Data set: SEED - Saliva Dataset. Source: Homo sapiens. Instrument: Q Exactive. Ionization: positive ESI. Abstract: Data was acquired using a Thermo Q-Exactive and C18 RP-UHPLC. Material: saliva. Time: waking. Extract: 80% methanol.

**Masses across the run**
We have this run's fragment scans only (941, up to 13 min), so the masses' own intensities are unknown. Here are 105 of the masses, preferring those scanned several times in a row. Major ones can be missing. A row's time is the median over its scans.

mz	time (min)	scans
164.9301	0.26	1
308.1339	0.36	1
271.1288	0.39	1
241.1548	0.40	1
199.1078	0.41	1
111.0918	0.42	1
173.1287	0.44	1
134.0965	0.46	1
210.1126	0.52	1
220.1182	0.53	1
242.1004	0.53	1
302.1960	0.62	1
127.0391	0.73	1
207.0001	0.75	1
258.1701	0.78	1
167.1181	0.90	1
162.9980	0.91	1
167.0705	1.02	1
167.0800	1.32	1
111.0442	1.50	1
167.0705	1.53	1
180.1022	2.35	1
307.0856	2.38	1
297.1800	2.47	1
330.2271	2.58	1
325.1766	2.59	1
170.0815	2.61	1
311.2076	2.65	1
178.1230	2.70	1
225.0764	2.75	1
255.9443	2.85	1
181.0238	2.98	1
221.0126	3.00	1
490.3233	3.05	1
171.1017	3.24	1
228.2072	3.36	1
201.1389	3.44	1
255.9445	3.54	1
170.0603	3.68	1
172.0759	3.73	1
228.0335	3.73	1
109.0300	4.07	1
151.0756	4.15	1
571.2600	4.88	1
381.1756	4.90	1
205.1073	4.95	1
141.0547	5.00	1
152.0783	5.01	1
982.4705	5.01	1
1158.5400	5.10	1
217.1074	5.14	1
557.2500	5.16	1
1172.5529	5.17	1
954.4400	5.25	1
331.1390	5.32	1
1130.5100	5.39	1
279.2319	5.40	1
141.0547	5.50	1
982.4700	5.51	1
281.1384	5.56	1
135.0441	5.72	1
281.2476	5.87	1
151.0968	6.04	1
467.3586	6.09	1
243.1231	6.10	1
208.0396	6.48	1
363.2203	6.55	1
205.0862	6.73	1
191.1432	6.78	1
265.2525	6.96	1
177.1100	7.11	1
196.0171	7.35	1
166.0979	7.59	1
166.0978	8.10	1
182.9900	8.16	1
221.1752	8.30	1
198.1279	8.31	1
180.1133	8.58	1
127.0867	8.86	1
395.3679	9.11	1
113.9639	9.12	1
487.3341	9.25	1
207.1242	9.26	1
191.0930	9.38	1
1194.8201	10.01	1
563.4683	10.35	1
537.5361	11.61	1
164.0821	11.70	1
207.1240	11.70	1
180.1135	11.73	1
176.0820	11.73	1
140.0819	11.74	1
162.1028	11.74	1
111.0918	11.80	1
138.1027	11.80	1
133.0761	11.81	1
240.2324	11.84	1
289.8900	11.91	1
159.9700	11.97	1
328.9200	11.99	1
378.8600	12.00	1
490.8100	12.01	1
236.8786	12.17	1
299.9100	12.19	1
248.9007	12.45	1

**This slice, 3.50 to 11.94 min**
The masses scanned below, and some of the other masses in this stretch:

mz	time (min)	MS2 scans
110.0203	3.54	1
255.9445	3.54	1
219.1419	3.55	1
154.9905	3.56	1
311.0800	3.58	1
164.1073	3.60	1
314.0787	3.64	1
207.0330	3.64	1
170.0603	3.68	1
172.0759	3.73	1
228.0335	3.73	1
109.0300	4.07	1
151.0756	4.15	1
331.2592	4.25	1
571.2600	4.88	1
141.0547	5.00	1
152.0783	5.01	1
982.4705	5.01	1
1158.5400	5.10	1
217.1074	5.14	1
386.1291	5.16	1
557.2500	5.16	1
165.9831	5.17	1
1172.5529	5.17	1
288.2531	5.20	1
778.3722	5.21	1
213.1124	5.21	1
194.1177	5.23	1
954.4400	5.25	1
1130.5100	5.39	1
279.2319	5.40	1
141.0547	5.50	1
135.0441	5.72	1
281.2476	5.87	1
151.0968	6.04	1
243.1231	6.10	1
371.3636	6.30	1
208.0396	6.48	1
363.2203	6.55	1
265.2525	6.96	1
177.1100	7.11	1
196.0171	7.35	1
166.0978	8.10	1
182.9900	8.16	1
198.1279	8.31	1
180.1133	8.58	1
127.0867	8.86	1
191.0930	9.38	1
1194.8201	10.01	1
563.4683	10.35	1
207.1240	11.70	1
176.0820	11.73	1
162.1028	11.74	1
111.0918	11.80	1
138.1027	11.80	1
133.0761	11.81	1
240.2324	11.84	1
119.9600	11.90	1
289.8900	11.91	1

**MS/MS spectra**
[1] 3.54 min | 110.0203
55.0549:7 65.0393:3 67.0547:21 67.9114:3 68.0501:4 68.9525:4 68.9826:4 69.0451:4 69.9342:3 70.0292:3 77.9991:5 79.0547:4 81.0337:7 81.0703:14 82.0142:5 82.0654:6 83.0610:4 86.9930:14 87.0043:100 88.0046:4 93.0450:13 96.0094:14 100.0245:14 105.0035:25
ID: Reads as inorganic or metal-containing ion. A better scan would help confirm this.

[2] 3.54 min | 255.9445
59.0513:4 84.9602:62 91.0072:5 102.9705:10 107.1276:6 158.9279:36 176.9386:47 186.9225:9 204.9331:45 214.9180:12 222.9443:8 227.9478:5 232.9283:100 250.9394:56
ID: Reads as inorganic or metal-containing ion.

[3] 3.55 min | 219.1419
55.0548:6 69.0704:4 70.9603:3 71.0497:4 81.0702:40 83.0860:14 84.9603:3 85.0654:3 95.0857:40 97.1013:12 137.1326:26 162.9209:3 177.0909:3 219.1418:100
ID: Likely formula C11H22O2S ([M+H]+, ion C11H23O2S+).
Fragment ions:
  m/z 55.0548 C4H7+
  m/z 69.0704 C5H9+
  m/z 71.0497 C4H7O+
  m/z 81.0702 C6H9+
  m/z 83.0860 C6H11+
  m/z 85.0654 C5H9O+
  m/z 95.0857 C7H11+
  m/z 97.1013 C7H13+
  m/z 137.1326 C10H17+
  m/z 219.1418 C11H23O2S+ precursor

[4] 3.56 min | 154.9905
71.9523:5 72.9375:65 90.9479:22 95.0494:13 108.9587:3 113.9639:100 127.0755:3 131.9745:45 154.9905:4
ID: Reads as inorganic or metal-containing ion.

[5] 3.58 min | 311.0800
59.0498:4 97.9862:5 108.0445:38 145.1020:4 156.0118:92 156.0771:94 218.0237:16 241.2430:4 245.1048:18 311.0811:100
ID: [M+H]+ of C12H14N4O4S, probably Sulfadimethoxine, COc1cc(NS(=O)(=O)c2ccc(N)cc2)nc(OC)n1.
Possible structures for C12H14N4O4S [M+H]+ (probability):
  77% Sulfadimethoxine, COc1cc(NS(=O)(=O)c2ccc(N)cc2)nc(OC)n1
  9% sulphamoprine, COc1cc(OC)nc(NS(=O)(=O)c2ccc(N)cc2)n1
  5% Sulfadoxine, COc1ncnc(NS(=O)(=O)c2ccc(N)cc2)c1OC
  9% not listed
Fragment ions:
  m/z 59.0498 C3H7O+
  m/z 108.0445 C6H6NO+
  m/z 156.0118 C6H6NO2S+ from *S(=O)(=O)c1ccc(N)cc1
  m/z 156.0771 C6H10N3O2+ from *Nc1cc(OC)nc(OC)n1
  m/z 218.0237 C6H8N3O4S+ from *S(=O)(=O)Nc1cc(OC)nc(OC)n1
  m/z 245.1048 C12H13N4O2+ (H2O2S lost)
  m/z 311.0811 C12H15N4O4S+ precursor

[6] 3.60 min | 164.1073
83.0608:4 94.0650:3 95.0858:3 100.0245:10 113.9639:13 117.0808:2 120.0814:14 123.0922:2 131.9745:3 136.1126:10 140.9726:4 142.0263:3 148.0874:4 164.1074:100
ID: Composition C10H14NO+; not identified further.

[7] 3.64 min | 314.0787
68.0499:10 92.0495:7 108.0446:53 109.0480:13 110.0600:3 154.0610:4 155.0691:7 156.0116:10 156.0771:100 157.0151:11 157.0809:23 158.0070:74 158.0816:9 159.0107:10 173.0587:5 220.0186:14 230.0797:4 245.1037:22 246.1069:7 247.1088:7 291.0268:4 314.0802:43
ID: By mass alone: 156.0771 C6H10N3O2+, 108.0446 C6H6NO+, 92.0495 C6H6N+, 68.0499 C4H6N+. No formula scored well. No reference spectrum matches.

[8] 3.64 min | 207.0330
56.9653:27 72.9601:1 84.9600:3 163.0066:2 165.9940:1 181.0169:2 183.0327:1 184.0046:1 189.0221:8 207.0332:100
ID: Reads as inorganic or metal-containing ion.

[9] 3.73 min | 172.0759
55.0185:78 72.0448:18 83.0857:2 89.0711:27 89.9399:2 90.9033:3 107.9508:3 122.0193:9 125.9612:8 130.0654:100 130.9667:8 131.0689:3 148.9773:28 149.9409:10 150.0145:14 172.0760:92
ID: [M+H-H2O]+ of C11H11NO2; best candidate, uncertain: Indole-3-propionic acid, O=C(O)CCc1c[nH]c2ccccc12. Likely class: Indoles and derivatives.
Possible structures for C11H11NO2 [M+H-H2O]+ (probability):
  55% Indole-3-propionic acid, O=C(O)CCc1c[nH]c2ccccc12
  45% not listed
Fragment ions:
  m/z 55.0185 C3H3O+
  m/z 72.0448 C3H6NO+
  m/z 130.0654 C9H8N+ (C2H2O lost)
  m/z 172.0760 C11H10NO+ precursor

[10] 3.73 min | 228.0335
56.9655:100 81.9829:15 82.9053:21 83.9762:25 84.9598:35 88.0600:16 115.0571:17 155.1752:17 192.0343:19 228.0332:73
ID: Reads as inorganic or metal-containing ion.

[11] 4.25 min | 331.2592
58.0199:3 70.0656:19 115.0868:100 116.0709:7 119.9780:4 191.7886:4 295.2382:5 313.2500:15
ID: Tentatively 3-hydroxylauroyl ornithine, CCCCCCCCCC(O)CC(=O)NC(CCCN)C(=O)O or a related isomer (C17H34N2O4, [M+H]+). Likely class: Carboxylic acids and derivatives.
Fragment ions:
  m/z 70.0656 C4H8N+
  m/z 115.0868 C5H11N2O+
  m/z 116.0709 C5H10NO2+
  m/z 295.2382 C17H31N2O2+ (2 H2O lost)
  m/z 313.2500 C17H33N2O3+ (H2O lost)

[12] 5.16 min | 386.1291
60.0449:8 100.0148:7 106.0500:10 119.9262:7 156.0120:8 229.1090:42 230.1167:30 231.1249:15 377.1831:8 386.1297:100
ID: Likely formula C18H19N5O3S ([M+H]+, ion C18H20N5O3S+).
Possible structures for C18H19N5O3S [M+H]+ (probability):
  26% Nc1ccc(S(=O)(=O)Nc2nc3ccccc3nc2N2CCOCC2)cc1
  74% not listed
Fragment ions:
  m/z 60.0449 C2H6NO+
  m/z 106.0500 C3H8NO3+
  m/z 156.0120 C6H6NO2S+
  m/z 229.1090 C12H13N4O+
  m/z 230.1167 C12H14N4O+•
  m/z 231.1249 C12H15N4O+
  m/z 386.1297 C18H20N5O3S+ precursor

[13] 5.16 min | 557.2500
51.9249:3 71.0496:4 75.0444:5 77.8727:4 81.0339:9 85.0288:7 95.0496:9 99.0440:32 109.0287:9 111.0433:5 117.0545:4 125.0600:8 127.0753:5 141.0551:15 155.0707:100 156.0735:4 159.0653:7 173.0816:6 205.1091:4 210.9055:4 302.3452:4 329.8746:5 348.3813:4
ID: By mass alone: 173.0816 C8H13O4+, 159.0653 C7H11O4+, 155.0707 C8H11O3+, 141.0551 C7H9O3+, 125.0600 C7H9O2+, 109.0287 C6H5O2+, 99.0440 C5H7O2+, 95.0496 C6H7O+, 85.0288 C4H5O2+, 81.0339 C5H5O+. Candidate ion formulas, none certain: C29H37N2O9+, score 0.47. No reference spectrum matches.

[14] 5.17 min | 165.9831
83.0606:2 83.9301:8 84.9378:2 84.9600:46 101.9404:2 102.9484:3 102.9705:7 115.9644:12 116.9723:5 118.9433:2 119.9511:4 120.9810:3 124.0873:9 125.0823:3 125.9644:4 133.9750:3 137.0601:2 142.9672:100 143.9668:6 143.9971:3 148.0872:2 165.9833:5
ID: Reads as inorganic or metal-containing ion.

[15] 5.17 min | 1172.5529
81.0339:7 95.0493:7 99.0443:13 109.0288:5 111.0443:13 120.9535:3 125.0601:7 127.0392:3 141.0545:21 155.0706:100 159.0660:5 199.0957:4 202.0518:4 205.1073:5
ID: By mass alone: 155.0706 C8H11O3+, 141.0545 C7H9O3+, 125.0601 C7H9O2+, 111.0443 C6H7O2+, 99.0443 C5H7O2+, 95.0493 C6H7O+, 81.0339 C5H5O+. No formula scored well. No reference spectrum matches.

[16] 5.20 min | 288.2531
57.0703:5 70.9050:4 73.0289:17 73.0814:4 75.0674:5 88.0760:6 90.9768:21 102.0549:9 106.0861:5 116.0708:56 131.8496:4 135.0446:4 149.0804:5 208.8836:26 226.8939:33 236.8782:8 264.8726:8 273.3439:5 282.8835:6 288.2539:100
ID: Composition C16H34NO3+; not identified further. A better scan would help confirm this.

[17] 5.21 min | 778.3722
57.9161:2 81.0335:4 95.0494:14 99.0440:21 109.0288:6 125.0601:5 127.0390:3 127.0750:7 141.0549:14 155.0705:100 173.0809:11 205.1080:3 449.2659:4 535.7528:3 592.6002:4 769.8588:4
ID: Best ion formula, uncertain: C32H60NO20+.
Fragment ions:
  m/z 95.0494 C6H7O+
  m/z 99.0440 C5H7O2+
  m/z 109.0288 C6H5O2+
  m/z 125.0601 C7H9O2+
  m/z 127.0750 C7H11O2+
  m/z 141.0549 C7H9O3+
  m/z 155.0705 C8H11O3+
  m/z 173.0809 C8H13O4+

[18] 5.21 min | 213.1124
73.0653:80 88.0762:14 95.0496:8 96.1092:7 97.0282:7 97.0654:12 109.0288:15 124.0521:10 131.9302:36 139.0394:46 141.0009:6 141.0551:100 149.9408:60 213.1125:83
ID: Likely formula C11H16O4 ([M+H]+, ion C11H17O4+). A better scan would help confirm this.
Fragment ions:
  m/z 73.0653 C4H9O+
  m/z 95.0496 C6H7O+
  m/z 97.0282 C5H5O2+
  m/z 97.0654 C6H9O+
  m/z 109.0288 C6H5O2+
  m/z 139.0394 C7H7O3+ (C4H10O lost)
  m/z 141.0551 C7H9O3+ (C4H8O lost)
  m/z 213.1125 C11H17O4+ precursor

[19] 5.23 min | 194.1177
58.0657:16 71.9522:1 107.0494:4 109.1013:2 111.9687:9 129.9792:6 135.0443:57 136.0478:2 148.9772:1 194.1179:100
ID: [M]+ of C11H16NO2; best candidate, uncertain: (4-carboxyphenyl)methyl-trimethylazanium, C[N+](C)(C)Cc1ccc(C(=O)O)cc1.
Possible structures for C11H16NO2 [M]+ (probability):
  57% (4-carboxyphenyl)methyl-trimethylazanium, C[N+](C)(C)Cc1ccc(C(=O)O)cc1
  6% (3-carboxyphenyl)methyl-trimethylazanium, C[N+](C)(C)Cc1cccc(C(=O)O)c1
  37% not listed
Fragment ions:
  m/z 58.0657 C3H8N+
  m/z 107.0494 C7H7O+ (C4H9NO lost)
  m/z 135.0443 C8H7O2+ (C3H9N lost)
  m/z 194.1179 C11H16NO2+ precursor

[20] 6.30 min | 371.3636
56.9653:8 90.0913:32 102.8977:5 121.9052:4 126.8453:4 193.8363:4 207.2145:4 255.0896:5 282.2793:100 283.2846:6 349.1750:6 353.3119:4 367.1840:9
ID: By mass alone: 90.0913 C4H12NO+. Candidate ion formulas, none certain: C22H47N2O2+, score 0.43. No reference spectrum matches.

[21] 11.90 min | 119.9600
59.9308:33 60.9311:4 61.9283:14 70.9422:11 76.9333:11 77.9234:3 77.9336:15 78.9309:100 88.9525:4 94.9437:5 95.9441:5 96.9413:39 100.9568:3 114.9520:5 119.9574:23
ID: Reads as inorganic or metal-containing ion.

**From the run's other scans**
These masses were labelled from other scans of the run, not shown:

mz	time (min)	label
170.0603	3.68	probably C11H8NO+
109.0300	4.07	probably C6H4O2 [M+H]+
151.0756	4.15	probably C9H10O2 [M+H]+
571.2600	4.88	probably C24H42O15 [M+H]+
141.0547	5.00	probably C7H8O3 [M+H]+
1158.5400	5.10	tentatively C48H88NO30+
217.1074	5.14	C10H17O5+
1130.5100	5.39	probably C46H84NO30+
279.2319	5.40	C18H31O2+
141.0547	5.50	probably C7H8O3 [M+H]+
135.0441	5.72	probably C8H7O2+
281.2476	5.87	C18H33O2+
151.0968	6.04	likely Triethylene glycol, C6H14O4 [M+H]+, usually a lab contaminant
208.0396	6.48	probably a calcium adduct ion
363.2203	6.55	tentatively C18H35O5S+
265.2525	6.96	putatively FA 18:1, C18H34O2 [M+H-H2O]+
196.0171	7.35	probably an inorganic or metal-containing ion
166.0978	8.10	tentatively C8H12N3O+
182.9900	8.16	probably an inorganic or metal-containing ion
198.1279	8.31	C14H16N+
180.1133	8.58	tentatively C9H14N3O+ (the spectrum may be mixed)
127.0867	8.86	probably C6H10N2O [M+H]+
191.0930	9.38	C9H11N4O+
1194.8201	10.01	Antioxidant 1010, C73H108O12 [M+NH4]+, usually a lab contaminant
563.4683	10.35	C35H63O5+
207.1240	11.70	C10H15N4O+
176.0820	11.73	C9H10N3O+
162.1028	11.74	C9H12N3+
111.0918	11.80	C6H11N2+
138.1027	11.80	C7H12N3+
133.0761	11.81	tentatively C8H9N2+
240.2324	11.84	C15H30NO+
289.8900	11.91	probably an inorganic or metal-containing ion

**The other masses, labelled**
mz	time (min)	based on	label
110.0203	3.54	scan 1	probably an inorganic or metal-containing ion
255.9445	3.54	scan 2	probably an inorganic or metal-containing ion
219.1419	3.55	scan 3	probably C11H22O2S [M+H]+
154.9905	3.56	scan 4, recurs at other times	probably an inorganic or metal-containing ion (perhaps background, or a peak's tail)
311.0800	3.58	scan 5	likely Sulfadimethoxine, C12H14N4O4S [M+H]+, often an added standard
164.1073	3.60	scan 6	probably C10H14NO+
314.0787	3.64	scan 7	unassigned
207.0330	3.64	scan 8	probably an inorganic or metal-containing ion
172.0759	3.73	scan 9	tentatively Indole-3-propionic acid, C11H11NO2 [M+H-H2O]+
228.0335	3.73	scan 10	probably an inorganic or metal-containing ion
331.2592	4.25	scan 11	tentatively 3-hydroxylauroyl ornithine or an isomer, C17H34N2O4 [M+H]+
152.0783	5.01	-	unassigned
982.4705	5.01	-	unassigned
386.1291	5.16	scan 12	probably C18H19N5O3S [M+H]+
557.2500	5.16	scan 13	unassigned
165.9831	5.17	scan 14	probably an inorganic or metal-containing ion
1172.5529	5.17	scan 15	unassigned
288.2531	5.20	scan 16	probably C16H34NO3+
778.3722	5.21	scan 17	tentatively C32H60NO20+
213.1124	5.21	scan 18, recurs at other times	probably C11H16O4 [M+H]+ (perhaps background, or a peak's tail)
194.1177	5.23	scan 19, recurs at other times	tentatively (4-carboxyphenyl)methyl-trimethylazanium, C11H16NO2 [M]+, usually a lab contaminant (perhaps background, or a peak's tail)
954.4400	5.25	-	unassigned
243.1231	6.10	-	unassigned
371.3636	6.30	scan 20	unassigned
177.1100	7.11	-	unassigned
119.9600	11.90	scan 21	probably an inorganic or metal-containing ion